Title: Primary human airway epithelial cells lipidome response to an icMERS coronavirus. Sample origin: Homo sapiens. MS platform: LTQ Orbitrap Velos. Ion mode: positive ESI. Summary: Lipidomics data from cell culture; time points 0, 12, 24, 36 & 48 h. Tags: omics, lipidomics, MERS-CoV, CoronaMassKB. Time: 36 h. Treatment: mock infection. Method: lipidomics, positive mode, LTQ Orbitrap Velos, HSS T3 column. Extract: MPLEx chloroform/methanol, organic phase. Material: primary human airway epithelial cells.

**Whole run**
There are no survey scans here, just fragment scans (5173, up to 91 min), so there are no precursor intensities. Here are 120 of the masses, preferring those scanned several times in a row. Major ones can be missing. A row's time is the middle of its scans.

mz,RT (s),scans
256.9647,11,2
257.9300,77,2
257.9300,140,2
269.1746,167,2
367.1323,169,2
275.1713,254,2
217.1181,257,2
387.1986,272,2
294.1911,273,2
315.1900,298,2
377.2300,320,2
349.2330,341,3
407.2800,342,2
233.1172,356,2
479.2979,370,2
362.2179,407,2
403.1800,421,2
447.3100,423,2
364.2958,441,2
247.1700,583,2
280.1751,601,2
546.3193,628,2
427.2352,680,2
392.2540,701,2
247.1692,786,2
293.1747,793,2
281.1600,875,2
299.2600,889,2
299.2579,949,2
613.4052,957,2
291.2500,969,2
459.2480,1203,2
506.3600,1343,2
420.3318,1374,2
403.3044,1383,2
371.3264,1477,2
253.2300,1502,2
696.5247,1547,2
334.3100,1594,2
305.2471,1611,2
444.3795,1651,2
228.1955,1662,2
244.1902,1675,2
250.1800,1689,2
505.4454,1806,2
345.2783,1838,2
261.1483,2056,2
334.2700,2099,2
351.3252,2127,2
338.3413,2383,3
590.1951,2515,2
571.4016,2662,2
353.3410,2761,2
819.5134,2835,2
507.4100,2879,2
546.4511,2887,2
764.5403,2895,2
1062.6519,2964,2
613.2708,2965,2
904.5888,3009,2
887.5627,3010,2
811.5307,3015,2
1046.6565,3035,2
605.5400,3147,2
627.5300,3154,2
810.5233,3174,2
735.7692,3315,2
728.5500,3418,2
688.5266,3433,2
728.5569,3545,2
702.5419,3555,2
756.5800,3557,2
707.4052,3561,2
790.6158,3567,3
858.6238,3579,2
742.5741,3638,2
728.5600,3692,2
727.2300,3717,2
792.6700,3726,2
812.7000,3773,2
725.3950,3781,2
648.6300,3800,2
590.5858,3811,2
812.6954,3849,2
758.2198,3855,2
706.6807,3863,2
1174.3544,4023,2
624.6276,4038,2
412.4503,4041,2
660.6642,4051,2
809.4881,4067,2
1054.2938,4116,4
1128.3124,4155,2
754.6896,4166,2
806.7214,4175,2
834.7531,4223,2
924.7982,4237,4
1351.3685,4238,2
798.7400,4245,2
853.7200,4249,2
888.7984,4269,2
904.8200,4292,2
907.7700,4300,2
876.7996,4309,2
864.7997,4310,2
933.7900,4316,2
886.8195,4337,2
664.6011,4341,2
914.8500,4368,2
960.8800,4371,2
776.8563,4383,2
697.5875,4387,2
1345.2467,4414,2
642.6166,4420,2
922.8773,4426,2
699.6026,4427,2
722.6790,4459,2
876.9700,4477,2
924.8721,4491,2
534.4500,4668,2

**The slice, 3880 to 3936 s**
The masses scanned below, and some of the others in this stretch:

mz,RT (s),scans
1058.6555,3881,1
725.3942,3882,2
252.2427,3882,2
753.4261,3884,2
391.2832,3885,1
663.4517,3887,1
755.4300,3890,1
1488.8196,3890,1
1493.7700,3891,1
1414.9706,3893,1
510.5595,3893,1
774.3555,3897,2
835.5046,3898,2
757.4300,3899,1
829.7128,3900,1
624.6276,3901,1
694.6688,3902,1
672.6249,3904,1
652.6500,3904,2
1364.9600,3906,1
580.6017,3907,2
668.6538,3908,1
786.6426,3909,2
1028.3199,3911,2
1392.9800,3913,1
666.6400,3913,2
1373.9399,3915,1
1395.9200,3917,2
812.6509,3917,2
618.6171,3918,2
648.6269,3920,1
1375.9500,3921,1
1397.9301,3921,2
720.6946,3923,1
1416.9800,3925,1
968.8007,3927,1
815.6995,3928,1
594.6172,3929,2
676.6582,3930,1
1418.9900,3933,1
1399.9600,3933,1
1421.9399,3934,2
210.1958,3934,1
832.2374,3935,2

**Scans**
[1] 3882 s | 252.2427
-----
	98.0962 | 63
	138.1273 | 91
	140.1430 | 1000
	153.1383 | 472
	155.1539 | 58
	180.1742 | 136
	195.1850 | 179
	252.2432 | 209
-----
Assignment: Likely formula C15H29N3 ([M+H]+, ion C15H30N3+). Estimated probability 0.98.

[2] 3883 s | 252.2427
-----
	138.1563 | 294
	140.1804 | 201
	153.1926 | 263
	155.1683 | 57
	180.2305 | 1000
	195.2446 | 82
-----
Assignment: The ion is C15H30N3+. A better scan would help confirm this. Some main peaks are unassigned, so the spectrum may be mixed.

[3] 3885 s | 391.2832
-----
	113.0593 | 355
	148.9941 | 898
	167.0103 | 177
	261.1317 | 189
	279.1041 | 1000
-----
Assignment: Ion formula probably C24H39O4+. Some main peaks are unassigned, so the spectrum may be mixed.

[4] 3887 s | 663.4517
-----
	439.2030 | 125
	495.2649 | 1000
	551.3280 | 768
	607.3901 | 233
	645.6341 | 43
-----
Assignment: Precursor loses C4H8 to 607.3901. [M+H]+ of C42H63O4P, probably Tris(2,4-di-tert-butylphenyl)phosphate, CC(C)(C)c1ccc(OP(=O)(Oc2ccc(C(C)(C)C)cc2C(C)(C)C)Oc2ccc(C(C)(C)C)cc2C(C)(C)C)c(C(C)(C)C)c1. Estimated probability 0.80. Class: Organic phosphoric acids and derivatives.
Possible structures for C42H63O4P [M+H]+ (probability): Tris(2,4-di-tert-butylphenyl)phosphate, CC(C)(C)c1ccc(OP(=O)(Oc2ccc(C(C)(C)C)cc2C(C)(C)C)Oc2ccc(C(C)(C)C)cc2C(C)(C)C)c(C(C)(C)C)c1 (0.80); tris(3,5-ditert-butylphenyl) phosphate, CC(C)(C)c1cc(OP(=O)(Oc2cc(C(C)(C)C)cc(C(C)(C)C)c2)Oc2cc(C(C)(C)C)cc(C(C)(C)C)c2)cc(C(C)(C)C)c1 (0.04); not listed (0.16)

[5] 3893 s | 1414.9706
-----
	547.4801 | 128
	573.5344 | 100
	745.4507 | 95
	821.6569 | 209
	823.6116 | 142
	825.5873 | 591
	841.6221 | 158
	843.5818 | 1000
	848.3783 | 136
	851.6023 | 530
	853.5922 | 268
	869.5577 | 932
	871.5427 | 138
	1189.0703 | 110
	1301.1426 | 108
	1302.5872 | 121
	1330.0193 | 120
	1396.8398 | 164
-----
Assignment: Ion formula probably C77H142NO17P2+. Some main peaks are unassigned, so the spectrum may be mixed.

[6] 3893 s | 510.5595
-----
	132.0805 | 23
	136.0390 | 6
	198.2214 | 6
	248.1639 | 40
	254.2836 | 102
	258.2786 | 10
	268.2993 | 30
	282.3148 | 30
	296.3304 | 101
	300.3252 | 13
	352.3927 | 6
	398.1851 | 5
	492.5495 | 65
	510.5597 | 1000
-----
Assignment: Likely formula C34H71NO ([M+H]+, ion C34H72NO+). Estimated probability 0.95.

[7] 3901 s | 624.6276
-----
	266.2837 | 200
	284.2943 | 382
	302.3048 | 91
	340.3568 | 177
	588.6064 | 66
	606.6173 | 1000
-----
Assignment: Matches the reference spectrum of Cer 40:0;O2: C40H81NO3, ion [M+H]+.

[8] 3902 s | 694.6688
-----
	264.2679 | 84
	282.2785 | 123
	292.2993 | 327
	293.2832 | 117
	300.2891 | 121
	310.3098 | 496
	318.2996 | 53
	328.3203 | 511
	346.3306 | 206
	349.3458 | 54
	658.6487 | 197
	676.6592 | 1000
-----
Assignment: Precursor loses H2O to 676.6592, 2 H2O to 658.6487. Tentatively the lipid Cer 44:1;O3 (C44H87NO4, [M+H]+). Estimated probability 0.64.

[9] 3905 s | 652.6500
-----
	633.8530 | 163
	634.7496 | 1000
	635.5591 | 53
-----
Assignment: Ion formula probably C42H84NO3+. What was isolated is the M+2 isotope of that ion.

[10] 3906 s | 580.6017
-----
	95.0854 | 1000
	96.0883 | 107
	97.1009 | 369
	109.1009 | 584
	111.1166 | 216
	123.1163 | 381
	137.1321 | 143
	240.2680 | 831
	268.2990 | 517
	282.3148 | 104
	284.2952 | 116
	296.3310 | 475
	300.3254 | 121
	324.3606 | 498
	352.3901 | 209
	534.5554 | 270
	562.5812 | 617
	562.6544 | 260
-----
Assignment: Likely formula C38H77NO2 ([M+H]+, ion C38H78NO2+). Estimated probability 0.99.

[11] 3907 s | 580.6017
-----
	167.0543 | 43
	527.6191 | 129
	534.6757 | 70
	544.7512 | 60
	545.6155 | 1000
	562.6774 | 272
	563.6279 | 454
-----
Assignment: The ion is C38H78NO2+. A better scan would help confirm this.

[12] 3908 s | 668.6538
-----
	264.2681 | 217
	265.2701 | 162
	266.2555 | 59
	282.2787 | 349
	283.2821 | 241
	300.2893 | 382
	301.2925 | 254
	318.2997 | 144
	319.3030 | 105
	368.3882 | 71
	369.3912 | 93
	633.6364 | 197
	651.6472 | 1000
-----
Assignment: The ion is C42H86NO4+.

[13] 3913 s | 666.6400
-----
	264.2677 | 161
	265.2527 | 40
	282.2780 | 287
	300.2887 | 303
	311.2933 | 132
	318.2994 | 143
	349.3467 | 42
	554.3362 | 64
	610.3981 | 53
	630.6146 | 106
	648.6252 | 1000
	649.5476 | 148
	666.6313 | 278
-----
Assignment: Likely formula C42H83NO4 ([M+H]+, ion C42H84NO4+). Estimated probability 0.95.

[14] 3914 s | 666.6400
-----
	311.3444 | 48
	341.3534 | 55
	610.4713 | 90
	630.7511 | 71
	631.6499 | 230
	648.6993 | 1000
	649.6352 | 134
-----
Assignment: Likely inorganic or metal-containing ion. Estimated probability 0.65.

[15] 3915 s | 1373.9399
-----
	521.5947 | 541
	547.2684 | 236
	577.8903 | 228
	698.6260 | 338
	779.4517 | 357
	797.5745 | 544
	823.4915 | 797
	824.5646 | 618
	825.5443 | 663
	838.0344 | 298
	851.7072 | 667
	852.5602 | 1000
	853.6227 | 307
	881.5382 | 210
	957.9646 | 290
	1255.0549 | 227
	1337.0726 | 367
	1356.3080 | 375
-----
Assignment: Ion formula probably C75H139O17P2+. This ion alone may not settle the call. Some main peaks are unassigned, so the spectrum may be mixed.

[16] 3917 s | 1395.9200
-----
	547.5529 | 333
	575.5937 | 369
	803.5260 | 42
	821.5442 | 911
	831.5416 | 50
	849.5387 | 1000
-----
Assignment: Ion formula probably C75H138NaO17P2+. A better scan would help confirm this. Some main peaks are unassigned, so the spectrum may be mixed.

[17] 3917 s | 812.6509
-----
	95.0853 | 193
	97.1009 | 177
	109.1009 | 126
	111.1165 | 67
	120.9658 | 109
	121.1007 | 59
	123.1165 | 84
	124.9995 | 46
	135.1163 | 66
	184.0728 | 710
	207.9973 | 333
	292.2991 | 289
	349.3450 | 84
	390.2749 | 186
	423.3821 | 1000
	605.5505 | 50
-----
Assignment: The ion is C47H91NO7P+. Estimated probability 0.97.

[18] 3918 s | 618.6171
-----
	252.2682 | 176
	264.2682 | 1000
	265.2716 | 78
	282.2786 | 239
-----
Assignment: The fragments point to ceramide: Cer 18:1;O2/23:0, C41H81NO3, [M+H-H2O]+.

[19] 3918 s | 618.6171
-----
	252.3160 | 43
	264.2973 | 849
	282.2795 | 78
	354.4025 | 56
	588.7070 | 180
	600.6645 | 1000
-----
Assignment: The ion is C41H80NO2+. A better scan would help confirm this. Some main peaks are unassigned, so the spectrum may be mixed.

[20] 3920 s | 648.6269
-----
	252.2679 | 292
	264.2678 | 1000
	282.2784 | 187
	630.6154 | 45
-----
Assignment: Cer 18:1;O2/24:1, C42H81NO3, [M+H]+; ceramide by its class-specific fragments.

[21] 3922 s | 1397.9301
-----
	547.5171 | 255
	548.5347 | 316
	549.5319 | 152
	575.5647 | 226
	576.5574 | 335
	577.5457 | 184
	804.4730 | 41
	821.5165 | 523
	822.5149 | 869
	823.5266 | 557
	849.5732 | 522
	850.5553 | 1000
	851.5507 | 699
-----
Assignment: Ion formula probably C75H138NaO17P2+. What was isolated is the M+2 isotope of that ion.

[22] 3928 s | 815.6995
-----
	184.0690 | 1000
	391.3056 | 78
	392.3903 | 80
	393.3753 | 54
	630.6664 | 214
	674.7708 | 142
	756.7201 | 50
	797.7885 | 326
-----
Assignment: The ion is C47H96N2O6P+.

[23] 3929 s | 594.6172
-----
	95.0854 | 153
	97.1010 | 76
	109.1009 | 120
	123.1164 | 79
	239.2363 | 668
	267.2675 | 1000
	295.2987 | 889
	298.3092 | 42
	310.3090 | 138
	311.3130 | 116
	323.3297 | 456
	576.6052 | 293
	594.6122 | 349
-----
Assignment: Best formula C39H79NO2 as [M+H]+; not identified further.

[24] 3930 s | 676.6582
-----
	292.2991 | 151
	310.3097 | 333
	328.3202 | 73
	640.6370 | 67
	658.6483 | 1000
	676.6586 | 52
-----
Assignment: Likely formula C44H85NO3 ([M+H]+, ion C44H86NO3+). Estimated probability 0.98. Class: Sphingolipids.

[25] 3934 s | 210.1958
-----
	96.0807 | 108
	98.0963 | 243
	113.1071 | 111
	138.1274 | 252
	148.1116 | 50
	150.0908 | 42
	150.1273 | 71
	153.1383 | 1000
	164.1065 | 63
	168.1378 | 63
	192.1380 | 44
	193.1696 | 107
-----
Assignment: Likely formula C12H23N3 ([M+H]+, ion C12H24N3+). Estimated probability 0.85.

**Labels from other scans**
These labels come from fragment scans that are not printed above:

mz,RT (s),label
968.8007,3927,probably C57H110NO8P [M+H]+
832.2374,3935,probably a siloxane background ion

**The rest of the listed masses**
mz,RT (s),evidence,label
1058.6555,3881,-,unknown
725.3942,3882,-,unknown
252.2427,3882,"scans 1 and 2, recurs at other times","probably C15H29N3 [M+H]+ (perhaps background, or a peak's tail)"
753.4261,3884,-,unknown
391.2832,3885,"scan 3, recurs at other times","tentatively C24H39O4+ (the spectrum may be mixed) (perhaps background, or a peak's tail)"
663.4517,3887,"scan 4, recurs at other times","likely Tris(2,4-di-tert-butylphenyl)phosphate, C42H63O4P [M+H]+, usually a lab contaminant (perhaps background, or a peak's tail)"
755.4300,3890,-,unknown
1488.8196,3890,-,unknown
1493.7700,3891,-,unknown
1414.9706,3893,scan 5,tentatively C77H142NO17P2+ (the spectrum may be mixed)
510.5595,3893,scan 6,probably C34H71NO [M+H]+
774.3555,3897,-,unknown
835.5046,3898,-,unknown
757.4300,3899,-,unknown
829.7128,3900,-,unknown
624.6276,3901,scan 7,"putatively Cer 40:0;O2, C40H81NO3 [M+H]+"
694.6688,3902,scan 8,"tentatively Cer 44:1;O3, C44H87NO4 [M+H]+"
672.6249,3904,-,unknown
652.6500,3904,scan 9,perhaps an isotope peak of C42H84NO3+
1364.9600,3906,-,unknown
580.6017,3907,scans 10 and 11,probably C38H77NO2 [M+H]+
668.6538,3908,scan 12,probably C42H86NO4+
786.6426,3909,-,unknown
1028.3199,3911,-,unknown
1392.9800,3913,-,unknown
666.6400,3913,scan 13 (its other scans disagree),probably C42H83NO4 [M+H]+
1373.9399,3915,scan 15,tentatively C75H139O17P2+ (the spectrum may be mixed)
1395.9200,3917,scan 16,tentatively C75H138NaO17P2+ (the spectrum may be mixed)
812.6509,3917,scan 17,C47H91NO7P+
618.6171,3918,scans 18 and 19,"Cer 18:1;O2/23:0, C41H81NO3 [M+H-H2O]+"
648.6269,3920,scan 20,"Cer 18:1;O2/24:1, C42H81NO3 [M+H]+"
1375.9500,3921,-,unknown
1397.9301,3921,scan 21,perhaps an isotope peak of C75H138NaO17P2+
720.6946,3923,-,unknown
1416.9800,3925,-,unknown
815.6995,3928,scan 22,probably C47H96N2O6P+
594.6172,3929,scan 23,probably C39H79NO2 [M+H]+
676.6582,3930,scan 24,probably C44H85NO3 [M+H]+
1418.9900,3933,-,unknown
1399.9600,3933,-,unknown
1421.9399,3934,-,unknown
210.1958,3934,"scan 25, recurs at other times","probably C12H23N3 [M+H]+ (perhaps background, or a peak's tail)"